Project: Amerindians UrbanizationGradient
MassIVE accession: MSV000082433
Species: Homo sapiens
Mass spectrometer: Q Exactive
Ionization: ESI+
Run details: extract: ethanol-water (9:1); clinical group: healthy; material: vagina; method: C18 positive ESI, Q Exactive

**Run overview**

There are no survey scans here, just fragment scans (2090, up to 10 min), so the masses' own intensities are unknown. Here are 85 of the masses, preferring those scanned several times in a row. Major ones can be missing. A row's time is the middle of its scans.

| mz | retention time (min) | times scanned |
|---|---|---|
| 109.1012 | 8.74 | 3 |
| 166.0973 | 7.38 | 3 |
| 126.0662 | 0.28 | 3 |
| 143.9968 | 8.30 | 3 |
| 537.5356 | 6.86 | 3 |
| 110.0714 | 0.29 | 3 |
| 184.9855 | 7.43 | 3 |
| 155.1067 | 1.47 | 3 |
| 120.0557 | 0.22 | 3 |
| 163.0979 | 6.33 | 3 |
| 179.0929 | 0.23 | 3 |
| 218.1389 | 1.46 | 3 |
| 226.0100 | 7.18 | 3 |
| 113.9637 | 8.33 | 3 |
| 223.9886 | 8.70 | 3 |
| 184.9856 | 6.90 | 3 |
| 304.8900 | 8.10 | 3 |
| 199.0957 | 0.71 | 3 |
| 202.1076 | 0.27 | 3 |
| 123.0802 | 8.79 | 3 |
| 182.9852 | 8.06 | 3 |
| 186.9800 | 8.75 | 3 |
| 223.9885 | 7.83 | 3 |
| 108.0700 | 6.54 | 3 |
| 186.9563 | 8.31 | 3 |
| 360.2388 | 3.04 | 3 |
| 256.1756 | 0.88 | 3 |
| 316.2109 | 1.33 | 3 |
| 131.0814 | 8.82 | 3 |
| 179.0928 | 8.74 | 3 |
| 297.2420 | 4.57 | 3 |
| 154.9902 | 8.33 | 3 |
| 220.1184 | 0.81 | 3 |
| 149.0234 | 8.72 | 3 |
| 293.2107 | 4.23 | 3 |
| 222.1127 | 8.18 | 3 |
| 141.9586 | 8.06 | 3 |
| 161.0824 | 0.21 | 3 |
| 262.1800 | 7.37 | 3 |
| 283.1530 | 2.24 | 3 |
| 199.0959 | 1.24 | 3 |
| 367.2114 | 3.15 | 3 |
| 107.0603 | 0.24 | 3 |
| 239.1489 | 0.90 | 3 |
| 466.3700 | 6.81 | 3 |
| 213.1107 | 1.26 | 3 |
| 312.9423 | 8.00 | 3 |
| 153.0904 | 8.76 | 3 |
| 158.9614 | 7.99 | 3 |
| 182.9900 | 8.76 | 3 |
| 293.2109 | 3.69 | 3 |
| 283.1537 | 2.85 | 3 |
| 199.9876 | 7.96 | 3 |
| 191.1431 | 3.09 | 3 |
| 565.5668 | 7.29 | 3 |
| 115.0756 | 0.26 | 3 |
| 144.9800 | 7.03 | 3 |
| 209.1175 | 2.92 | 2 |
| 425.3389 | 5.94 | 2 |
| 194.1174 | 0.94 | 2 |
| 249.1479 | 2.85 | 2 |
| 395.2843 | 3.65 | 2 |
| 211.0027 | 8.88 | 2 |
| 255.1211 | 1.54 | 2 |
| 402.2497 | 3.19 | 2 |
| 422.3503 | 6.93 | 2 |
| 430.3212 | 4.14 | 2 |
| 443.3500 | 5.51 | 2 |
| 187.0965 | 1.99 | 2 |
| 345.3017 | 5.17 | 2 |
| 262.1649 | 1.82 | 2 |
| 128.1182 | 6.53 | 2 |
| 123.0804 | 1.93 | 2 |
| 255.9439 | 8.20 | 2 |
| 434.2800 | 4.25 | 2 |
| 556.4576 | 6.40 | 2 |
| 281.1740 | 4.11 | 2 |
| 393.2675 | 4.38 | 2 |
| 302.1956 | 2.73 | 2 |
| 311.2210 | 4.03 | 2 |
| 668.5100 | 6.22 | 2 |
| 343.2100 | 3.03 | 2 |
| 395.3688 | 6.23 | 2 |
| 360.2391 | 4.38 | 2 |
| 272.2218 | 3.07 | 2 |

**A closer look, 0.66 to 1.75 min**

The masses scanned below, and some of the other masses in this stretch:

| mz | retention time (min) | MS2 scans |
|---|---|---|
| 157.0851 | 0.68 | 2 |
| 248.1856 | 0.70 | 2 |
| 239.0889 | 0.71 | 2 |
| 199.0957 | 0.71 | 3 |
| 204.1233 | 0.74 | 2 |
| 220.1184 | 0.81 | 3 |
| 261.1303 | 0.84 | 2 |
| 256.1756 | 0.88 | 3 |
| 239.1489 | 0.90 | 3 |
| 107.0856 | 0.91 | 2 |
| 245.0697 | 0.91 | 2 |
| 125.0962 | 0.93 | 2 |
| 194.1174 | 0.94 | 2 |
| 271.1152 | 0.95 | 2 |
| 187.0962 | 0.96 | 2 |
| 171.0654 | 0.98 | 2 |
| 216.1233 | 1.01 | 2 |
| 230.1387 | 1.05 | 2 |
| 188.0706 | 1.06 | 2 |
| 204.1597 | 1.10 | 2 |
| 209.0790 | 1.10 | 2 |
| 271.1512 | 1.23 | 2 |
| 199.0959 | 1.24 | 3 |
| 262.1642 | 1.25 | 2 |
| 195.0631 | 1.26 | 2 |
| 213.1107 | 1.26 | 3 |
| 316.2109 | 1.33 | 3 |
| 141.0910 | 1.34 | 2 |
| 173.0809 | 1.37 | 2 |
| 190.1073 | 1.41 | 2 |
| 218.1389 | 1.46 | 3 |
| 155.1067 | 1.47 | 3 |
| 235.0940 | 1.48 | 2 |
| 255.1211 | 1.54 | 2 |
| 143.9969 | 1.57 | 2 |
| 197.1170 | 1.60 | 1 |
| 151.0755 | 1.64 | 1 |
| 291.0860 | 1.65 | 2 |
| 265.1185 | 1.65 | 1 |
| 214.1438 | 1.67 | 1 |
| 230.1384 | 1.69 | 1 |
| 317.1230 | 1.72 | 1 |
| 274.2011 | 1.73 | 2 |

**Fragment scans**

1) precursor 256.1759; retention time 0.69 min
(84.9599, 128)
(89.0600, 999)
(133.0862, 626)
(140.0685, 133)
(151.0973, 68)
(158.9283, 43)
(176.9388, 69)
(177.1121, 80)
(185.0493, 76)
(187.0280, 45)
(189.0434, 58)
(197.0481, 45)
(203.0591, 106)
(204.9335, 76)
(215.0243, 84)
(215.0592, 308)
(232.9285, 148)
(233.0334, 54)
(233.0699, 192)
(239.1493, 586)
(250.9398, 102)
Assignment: [M+NH4]+ of C10H22O6; best candidate, uncertain: pentaethylene glycol, OCCOCCOCCOCCOCCO.
Peak assignments: 239.1493 = C10H23O6+ (loss of NH3) | 177.1121 = C8H17O4+ | 151.0973 = C6H15O4+ | 89.0600 = C4H9O2+
Structure candidates for C10H22O6 [M+NH4]+, most likely first: pentaethylene glycol, OCCOCCOCCOCCOCCO (53%) | other (47%)

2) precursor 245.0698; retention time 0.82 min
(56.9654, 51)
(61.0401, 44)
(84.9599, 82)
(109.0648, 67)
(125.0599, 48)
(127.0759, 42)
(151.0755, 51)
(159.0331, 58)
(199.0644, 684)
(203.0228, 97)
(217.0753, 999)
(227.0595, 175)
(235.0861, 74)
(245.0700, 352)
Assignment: Reads as metal adduct ion.

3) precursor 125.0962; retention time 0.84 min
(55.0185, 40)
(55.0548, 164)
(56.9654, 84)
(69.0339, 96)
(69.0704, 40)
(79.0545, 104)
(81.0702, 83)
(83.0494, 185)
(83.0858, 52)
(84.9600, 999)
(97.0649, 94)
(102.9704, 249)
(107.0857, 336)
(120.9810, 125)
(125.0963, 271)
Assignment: Tentative composition C8H13O+. May be an in-source fragment. Some main peaks are unassigned, so the spectrum may be mixed.

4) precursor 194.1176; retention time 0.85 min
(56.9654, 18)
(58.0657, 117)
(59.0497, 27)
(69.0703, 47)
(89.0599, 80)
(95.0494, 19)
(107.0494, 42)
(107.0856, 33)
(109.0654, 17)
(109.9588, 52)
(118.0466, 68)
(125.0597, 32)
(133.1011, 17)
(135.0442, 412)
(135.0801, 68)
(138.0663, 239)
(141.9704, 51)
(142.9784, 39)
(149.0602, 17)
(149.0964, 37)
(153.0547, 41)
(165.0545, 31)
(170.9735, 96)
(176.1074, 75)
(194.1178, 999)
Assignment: Likely formula C11H15NO2 ([M+H]+, ion C11H16NO2+).
Peak assignments: 194.1178 = precursor | 176.1074 = C11H14NO+ (loss of H2O) | 149.0964 = C10H13O+ (loss of CH3NO) | 149.0602 = C9H9O2+ (loss of C2H7N) | 135.0442 = C8H7O2+ (loss of C3H9N) | 125.0597 = C7H9O2+ (loss of C4H7N) | 109.0654 = C7H9O+ (loss of C4H7NO) | 107.0856 = C8H11+ (loss of C3H5NO2) | 107.0494 = C7H7O+ (loss of C4H9NO) | 95.0494 = C6H7O+ (loss of C5H9NO) | 69.0703 = C5H9+ | 59.0497 = C3H7O+ | 58.0657 = C3H8N+

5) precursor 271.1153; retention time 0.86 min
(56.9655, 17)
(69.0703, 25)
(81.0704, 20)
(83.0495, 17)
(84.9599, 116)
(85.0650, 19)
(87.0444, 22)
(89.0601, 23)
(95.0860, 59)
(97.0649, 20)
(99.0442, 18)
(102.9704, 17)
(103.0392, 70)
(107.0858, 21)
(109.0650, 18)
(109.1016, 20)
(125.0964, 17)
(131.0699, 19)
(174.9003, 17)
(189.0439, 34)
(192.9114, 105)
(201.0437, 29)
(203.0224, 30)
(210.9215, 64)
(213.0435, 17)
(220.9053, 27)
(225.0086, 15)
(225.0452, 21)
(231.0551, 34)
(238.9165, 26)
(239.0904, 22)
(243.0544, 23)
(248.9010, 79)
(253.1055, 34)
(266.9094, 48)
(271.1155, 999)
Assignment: Tentative composition C11H20NaO6+. This scan alone may not settle the call.

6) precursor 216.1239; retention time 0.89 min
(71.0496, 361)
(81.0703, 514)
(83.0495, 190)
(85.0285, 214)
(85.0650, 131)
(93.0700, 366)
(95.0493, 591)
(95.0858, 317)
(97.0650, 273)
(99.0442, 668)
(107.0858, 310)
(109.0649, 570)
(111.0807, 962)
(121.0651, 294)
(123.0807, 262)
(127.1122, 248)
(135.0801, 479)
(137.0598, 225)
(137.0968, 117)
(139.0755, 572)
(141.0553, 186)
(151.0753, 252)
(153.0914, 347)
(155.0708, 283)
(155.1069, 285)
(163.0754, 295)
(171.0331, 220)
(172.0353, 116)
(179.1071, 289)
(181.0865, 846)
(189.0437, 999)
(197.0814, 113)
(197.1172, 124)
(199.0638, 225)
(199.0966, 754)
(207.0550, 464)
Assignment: Likely formula C10H14O4 ([M+NH4]+, ion C10H18NO4+). This scan alone may not settle the call.
Peak assignments: 199.0966 = C10H15O4+ (loss of NH3) | 181.0865 = C10H13O3+ (loss of H2O + NH3) | 163.0754 = C10H11O2+ (loss of 2 H2O + NH3) | 155.1069 = C9H15O2+ (loss of CH3NO2) | 155.0708 = C8H11O3+ (loss of C2H7NO) | 153.0914 = C9H13O2+ (loss of CH5NO2) | 151.0753 = C9H11O2+ | 141.0553 = C7H9O3+ (loss of C3H9NO) | 139.0755 = C8H11O2+ (loss of C2H7NO2) | 137.0968 = C9H13O+ (loss of CH5NO3) | 137.0598 = C8H9O2+ | 127.1122 = C8H15O+ (loss of C2H3NO3) | 121.0651 = C8H9O+ | 111.0807 = C7H11O+ | 109.0649 = C7H9O+ | 107.0858 = C8H11+ | 99.0442 = C5H7O2+ | 97.0650 = C6H9O+ | 95.0858 = C7H11+ | 95.0493 = C6H7O+ | 93.0700 = C7H9+ | 85.0650 = C5H9O+ | 85.0285 = C4H5O2+ | 83.0495 = C5H7O+ | 81.0703 = C6H9+ | 71.0496 = C4H7O+

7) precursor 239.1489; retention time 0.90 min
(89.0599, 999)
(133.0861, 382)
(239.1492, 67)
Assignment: This mass peaks at the same time as that of scan 1, and together they fit one molecule, C10H22O6, as [M+NH4]+ there and [M+H]+ here. Likely pentaethylene glycol, OCCOCCOCCOCCOCCO (C10H22O6, [M+H]+). Likely class: Organooxygen compounds.
Peak assignments: 239.1492 = precursor | 89.0599 = C4H9O2+ (piece *CCOCCO)
Structure candidates for C10H22O6 [M+H]+, most likely first: pentaethylene glycol, OCCOCCOCCOCCOCCO (89%) | other (11%)

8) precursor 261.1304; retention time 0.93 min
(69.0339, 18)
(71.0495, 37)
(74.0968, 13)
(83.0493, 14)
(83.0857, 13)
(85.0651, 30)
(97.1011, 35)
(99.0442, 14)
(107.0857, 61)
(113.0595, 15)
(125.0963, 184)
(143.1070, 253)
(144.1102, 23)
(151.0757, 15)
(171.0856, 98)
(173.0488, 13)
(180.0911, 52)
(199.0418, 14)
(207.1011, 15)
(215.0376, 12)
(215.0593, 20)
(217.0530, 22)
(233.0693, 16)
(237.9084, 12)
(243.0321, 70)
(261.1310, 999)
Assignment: Comes out with scan 7, and together they fit one molecule, C10H22O6, as [M+H]+ there and [M+Na]+ here. [M+Na]+ of C10H22O6; a weak lead is pentaethylene glycol, OCCOCCOCCOCCOCCO or something close to it. Another ion of the same compound would help confirm this.
Peak assignments: 261.1310 = precursor | 151.0757 = C9H11O2+ | 143.1070 = C8H15O2+ | 113.0595 = C6H9O2+ | 107.0857 = C8H11+ | 99.0442 = C5H7O2+ | 97.1011 = C7H13+ | 85.0651 = C5H9O+ | 83.0857 = C6H11+ | 83.0493 = C5H7O+ | 71.0495 = C4H7O+ | 69.0339 = C4H5O+

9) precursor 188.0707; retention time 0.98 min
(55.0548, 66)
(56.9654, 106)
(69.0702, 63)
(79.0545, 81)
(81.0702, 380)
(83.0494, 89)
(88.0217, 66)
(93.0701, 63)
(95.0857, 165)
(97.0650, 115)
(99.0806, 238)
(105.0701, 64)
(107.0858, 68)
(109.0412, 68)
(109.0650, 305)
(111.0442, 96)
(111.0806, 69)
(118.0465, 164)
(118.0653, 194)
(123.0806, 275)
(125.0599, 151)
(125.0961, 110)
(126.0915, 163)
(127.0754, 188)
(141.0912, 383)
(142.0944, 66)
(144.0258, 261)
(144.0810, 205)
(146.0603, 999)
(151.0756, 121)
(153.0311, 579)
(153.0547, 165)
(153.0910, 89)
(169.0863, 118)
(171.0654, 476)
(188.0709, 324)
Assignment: The ion is C11H10NO2+.

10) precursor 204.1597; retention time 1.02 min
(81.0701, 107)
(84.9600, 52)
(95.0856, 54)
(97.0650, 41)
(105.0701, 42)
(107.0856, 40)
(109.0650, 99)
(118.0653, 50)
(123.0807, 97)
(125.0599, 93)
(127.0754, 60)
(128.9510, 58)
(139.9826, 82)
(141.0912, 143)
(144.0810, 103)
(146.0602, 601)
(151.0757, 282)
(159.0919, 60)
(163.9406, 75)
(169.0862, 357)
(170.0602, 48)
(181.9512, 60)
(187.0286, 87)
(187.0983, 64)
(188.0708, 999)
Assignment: Tentative composition C10H22NO3+. This scan alone may not settle the call. Some main peaks are unassigned, so the spectrum may be mixed.

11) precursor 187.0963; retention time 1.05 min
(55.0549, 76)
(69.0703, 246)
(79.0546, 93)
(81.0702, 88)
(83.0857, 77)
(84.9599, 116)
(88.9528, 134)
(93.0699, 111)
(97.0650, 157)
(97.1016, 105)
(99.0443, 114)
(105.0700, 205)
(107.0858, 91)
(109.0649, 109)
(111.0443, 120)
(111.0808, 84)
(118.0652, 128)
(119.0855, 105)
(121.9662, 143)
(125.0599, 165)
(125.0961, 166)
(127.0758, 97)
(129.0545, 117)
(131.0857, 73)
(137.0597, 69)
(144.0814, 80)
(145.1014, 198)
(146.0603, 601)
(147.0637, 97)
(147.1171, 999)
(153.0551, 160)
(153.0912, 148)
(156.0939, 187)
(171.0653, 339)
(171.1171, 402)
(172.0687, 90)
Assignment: Likely formula C9H14O4 ([M+H]+, ion C9H15O4+). Some main peaks are unassigned, so the spectrum may be mixed.

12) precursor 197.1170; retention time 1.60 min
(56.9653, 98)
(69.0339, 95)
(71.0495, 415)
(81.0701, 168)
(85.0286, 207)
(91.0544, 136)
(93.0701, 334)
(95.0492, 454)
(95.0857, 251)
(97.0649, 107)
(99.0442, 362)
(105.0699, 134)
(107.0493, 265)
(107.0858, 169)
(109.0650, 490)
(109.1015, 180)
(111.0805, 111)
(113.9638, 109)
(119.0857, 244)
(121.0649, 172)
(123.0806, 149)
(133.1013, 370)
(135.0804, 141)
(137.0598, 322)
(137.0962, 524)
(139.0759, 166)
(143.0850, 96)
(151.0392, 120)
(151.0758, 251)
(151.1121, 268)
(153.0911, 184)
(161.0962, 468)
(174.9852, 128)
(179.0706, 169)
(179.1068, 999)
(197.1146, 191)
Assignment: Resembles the [M+H-H2O]+ spectrum of 5-(6-Methyl-6-hydroxyheptyl)furan-2(5H)-one (CC(C)(O)CCCCCC1C=CC(=O)O1, m/z 195.1380); the precursor differs by +O -CH2. (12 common, 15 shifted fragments) That gives C11H17O3+. The scaffold is a hypothesis.
Peak assignments: 179.1068 = C11H15O2+ (loss of H2O) | 161.0962 = C11H13O+ (loss of 2 H2O) | 153.0911 = C9H13O2+ (loss of C2H4O) | 151.1121 = C10H15O+ (loss of CH2O2) | 151.0758 = C9H11O2+ (loss of C2H6O) | 139.0759 = C8H11O2+ (loss of C3H6O) | 137.0962 = C9H13O+ (loss of C2H4O2) | 137.0598 = C8H9O2+ (loss of C3H8O) | 121.0649 = C8H9O+ (loss of C3H8O2) | 119.0857 = C9H11+ (loss of C2H6O3) | 111.0805 = C7H11O+ (loss of C4H6O2) | 109.1015 = C8H13+ (loss of C3H4O3) | 109.0650 = C7H9O+ (loss of C4H8O2) | 107.0858 = C8H11+ (loss of C3H6O3) | 107.0493 = C7H7O+ (loss of C4H10O2) | 105.0699 = C8H9+ (loss of C3H8O3) | 99.0442 = C5H7O2+ (loss of C6H10O) | 97.0649 = C6H9O+ | 95.0857 = C7H11+ | 95.0492 = C6H7O+ | 93.0701 = C7H9+ | 85.0286 = C4H5O2+ | 81.0701 = C6H9+ | 71.0495 = C4H7O+ | 69.0339 = C4H5O+

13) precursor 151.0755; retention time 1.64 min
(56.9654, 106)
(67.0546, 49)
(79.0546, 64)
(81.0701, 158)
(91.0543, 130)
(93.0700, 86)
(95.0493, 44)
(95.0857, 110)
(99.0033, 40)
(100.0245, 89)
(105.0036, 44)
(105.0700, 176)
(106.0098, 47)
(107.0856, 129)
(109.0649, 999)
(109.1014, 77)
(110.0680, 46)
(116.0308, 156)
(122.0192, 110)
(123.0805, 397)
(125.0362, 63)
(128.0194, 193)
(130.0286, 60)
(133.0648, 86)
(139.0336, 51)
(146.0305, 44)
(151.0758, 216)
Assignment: The ion is C9H11O2+. May be an in-source fragment.
Peak assignments: 151.0758 = precursor | 133.0648 = C9H9O+ (loss of H2O) | 109.0649 = C7H9O+ (loss of C2H2O) | 107.0856 = C8H11+ (loss of CO2) | 105.0700 = C8H9+ (loss of CH2O2) | 95.0857 = C7H11+ (loss of C2O2) | 95.0493 = C6H7O+ (loss of C3H4O) | 93.0700 = C7H9+ (loss of C2H2O2) | 91.0543 = C7H7+ (loss of C2H4O2) | 81.0701 = C6H9+ (loss of C3H2O2) | 79.0546 = C6H7+ (loss of C3H4O2) | 67.0546 = C5H7+ (loss of C4H4O2)

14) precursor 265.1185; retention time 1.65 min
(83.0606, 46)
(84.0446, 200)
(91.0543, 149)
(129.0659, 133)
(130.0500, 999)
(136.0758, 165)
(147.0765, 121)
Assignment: [M+H]+ of Phenylacetylglutamine (C13H16N2O4); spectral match. NC(=O)CCC(NC(=O)Cc1ccccc1)C(=O)O.
Peak assignments: 147.0765 = C5H11N2O3+ (piece *NC(CCC(N)=O)C(=O)O) | 136.0758 = C8H10NO+ (piece *NC(=O)Cc1ccccc1) | 130.0500 = C5H8NO3+ (piece *C(CCC(N)=O)C(=O)O) | 129.0659 = C5H9N2O2+ | 91.0543 = C7H7+ benzyl/tropylium | 84.0446 = C4H6NO+ | 83.0606 = C4H7N2+

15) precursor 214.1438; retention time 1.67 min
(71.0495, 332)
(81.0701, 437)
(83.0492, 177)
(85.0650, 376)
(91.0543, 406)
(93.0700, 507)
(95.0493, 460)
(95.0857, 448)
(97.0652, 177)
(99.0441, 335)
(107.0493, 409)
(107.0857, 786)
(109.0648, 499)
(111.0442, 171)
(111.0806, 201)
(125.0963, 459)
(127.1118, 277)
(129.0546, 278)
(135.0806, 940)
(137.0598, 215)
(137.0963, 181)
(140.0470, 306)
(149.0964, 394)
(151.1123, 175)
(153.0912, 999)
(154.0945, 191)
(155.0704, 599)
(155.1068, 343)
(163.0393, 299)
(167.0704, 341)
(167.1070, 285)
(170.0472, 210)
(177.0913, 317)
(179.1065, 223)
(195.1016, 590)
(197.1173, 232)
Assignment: Likely formula C11H16O3 ([M+NH4]+, ion C11H20NO3+).
Peak assignments: 197.1173 = C11H17O3+ (loss of NH3) | 179.1065 = C11H15O2+ (loss of H2O + NH3) | 167.1070 = C10H15O2+ (loss of CH5NO) | 155.1068 = C9H15O2+ (loss of C2H5NO) | 155.0704 = C8H11O3+ (loss of C3H9N) | 153.0912 = C9H13O2+ (loss of C2H7NO) | 151.1123 = C10H15O+ (loss of CH5NO2) | 149.0964 = C10H13O+ | 140.0470 = C7H8O3+• | 137.0963 = C9H13O+ (loss of C2H7NO2) | 137.0598 = C8H9O2+ | 129.0546 = C6H9O3+ (loss of C5H11N) | 127.1118 = C8H15O+ (loss of C3H5NO2) | 111.0806 = C7H11O+ | 111.0442 = C6H7O2+ | 109.0648 = C7H9O+ | 107.0857 = C8H11+ | 107.0493 = C7H7O+ | 99.0441 = C5H7O2+ | 97.0652 = C6H9O+ | 95.0857 = C7H11+ | 95.0493 = C6H7O+ | 93.0700 = C7H9+ | 91.0543 = C7H7+ | 85.0650 = C5H9O+ | 83.0492 = C5H7O+ | 81.0701 = C6H9+ | 71.0495 = C4H7O+

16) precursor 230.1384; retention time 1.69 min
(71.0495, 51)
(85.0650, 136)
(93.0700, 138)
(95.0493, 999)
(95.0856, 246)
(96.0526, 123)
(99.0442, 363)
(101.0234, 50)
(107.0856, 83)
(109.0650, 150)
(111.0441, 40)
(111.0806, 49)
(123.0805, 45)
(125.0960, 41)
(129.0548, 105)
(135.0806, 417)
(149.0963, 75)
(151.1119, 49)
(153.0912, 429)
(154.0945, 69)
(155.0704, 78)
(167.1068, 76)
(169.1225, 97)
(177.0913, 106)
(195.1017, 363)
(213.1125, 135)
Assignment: The ion is C11H20NO4+.
Peak assignments: 213.1125 = C11H17O4+ (loss of NH3) | 195.1017 = C11H15O3+ (loss of H2O + NH3) | 177.0913 = C11H13O2+ (loss of 2 H2O + NH3) | 169.1225 = C10H17O2+ (loss of CH3NO2) | 167.1068 = C10H15O2+ (loss of CH5NO2) | 155.0704 = C8H11O3+ (loss of C3H9NO) | 153.0912 = C9H13O2+ (loss of C2H7NO2) | 151.1119 = C10H15O+ (loss of CH5NO3) | 149.0963 = C10H13O+ | 129.0548 = C6H9O3+ | 111.0806 = C7H11O+ | 111.0441 = C6H7O2+ | 109.0650 = C7H9O+ | 107.0856 = C8H11+ | 101.0234 = C4H5O3+ | 99.0442 = C5H7O2+ | 95.0856 = C7H11+ | 95.0493 = C6H7O+ | 93.0700 = C7H9+ | 85.0650 = C5H9O+ | 71.0495 = C4H7O+

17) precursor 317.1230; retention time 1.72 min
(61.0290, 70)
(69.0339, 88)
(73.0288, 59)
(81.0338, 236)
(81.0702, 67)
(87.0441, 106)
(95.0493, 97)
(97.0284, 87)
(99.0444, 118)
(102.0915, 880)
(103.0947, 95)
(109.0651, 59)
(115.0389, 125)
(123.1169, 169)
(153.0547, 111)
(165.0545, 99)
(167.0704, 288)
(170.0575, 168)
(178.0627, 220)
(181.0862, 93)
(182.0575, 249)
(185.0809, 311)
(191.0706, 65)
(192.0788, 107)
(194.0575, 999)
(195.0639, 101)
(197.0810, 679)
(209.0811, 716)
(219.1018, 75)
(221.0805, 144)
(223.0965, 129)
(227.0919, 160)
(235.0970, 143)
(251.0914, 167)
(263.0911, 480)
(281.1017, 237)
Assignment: Likely formula C14H20O8 ([M+H]+, ion C14H21O8+).
Peak assignments: 281.1017 = C14H17O6+ (loss of 2 H2O) | 263.0911 = C14H15O5+ (loss of 3 H2O) | 251.0914 = C13H15O5+ | 235.0970 = C13H15O4+ | 227.0919 = C11H15O5+ (loss of C3H6O3) | 223.0965 = C12H15O4+ (loss of C2H6O4) | 221.0805 = C12H13O4+ | 219.1018 = C13H15O3+ | 209.0811 = C11H13O4+ | 197.0810 = C10H13O4+ | 194.0575 = C10H10O4+• | 192.0788 = C11H12O3+• | 191.0706 = C11H11O3+ | 185.0809 = C9H13O4+ | 182.0575 = C9H10O4+• | 181.0862 = C10H13O3+ | 178.0627 = C10H10O3+• | 170.0575 = C8H10O4+• | 167.0704 = C9H11O3+ | 165.0545 = C9H9O3+ | 153.0547 = C8H9O3+ | 123.1169 = C9H15+ | 115.0389 = C5H7O3+ | 109.0651 = C7H9O+ | 99.0444 = C5H7O2+ | 97.0284 = C5H5O2+ | 95.0493 = C6H7O+ | 87.0441 = C4H7O2+ | 81.0702 = C6H9+ | 81.0338 = C5H5O+ | 73.0288 = C3H5O2+ | 69.0339 = C4H5O+ | 61.0290 = C2H5O2+

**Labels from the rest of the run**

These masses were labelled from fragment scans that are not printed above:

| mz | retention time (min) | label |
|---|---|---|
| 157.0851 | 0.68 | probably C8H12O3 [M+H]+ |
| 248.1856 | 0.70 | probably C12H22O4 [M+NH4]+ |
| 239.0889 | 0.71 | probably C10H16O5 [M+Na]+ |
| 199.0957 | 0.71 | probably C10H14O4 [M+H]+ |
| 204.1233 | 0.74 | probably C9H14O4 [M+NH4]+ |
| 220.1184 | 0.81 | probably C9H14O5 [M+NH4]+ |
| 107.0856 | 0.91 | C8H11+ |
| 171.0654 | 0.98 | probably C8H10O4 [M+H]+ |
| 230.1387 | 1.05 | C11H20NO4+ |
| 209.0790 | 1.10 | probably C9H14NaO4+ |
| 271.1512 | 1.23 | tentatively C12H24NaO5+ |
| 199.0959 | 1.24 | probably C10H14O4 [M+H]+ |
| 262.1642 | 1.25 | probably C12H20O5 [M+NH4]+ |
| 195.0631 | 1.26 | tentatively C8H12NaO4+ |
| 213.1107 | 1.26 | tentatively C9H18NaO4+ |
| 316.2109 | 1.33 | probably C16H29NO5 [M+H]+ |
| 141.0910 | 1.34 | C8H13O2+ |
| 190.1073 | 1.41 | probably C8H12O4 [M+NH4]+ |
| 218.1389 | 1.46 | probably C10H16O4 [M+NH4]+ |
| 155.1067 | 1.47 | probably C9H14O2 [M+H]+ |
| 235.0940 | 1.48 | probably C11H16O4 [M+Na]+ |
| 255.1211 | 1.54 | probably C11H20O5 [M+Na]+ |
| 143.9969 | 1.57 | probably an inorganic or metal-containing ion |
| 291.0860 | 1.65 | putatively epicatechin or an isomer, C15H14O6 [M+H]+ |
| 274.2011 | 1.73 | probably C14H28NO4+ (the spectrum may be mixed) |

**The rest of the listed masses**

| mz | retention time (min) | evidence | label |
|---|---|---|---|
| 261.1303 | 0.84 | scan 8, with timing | probably [M+Na]+ of the molecule that gives 239.1489 (likely pentaethylene glycol), usually a lab contaminant |
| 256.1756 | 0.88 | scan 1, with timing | probably [M+NH4]+ of the molecule that gives 239.1489 (likely pentaethylene glycol), usually a lab contaminant |
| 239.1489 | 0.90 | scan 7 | likely pentaethylene glycol, C10H22O6 [M+H]+, usually a lab contaminant |
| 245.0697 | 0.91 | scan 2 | probably a metal adduct ion |
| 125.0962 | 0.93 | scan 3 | tentatively C8H13O+ (the spectrum may be mixed) |
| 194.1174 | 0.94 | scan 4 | probably C11H15NO2 [M+H]+ |
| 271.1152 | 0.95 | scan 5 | tentatively C11H20NaO6+ |
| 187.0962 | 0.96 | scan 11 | probably C9H14O4 [M+H]+ (the spectrum may be mixed) |
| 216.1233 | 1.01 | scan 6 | probably C10H14O4 [M+NH4]+ |
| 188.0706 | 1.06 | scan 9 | probably C11H10NO2+ |
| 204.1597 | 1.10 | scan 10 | tentatively C10H22NO3+ (the spectrum may be mixed) |
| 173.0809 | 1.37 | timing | probably [M+H]+ of the molecule that gives 190.1073 (C8H12O4) |
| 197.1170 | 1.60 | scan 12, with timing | probably [M+H]+ of the molecule that gives 214.1438 (C11H16O3) |
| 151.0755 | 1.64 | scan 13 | C9H11O2+ |
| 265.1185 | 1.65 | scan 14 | putatively Phenylacetylglutamine, C13H16N2O4 [M+H]+ |
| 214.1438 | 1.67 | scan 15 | probably C11H16O3 [M+NH4]+ |
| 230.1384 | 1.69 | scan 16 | C11H20NO4+ |
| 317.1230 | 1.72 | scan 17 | probably C14H20O8 [M+H]+ |

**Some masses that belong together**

- At 0.90 min, 3 masses probably come from one molecule, likely pentaethylene glycol (C10H22O6), usually a lab contaminant: 239.1489 [M+H]+, 261.1303 [M+Na]+ and 256.1756 [M+NH4]+.
- At 1.41 min, 2 masses probably come from one molecule, C8H12O4: 190.1073 [M+NH4]+ and 173.0809 [M+H]+.
- At 1.67 min, 2 masses probably come from one molecule, C11H16O3: 214.1438 [M+NH4]+ and 197.1170 [M+H]+.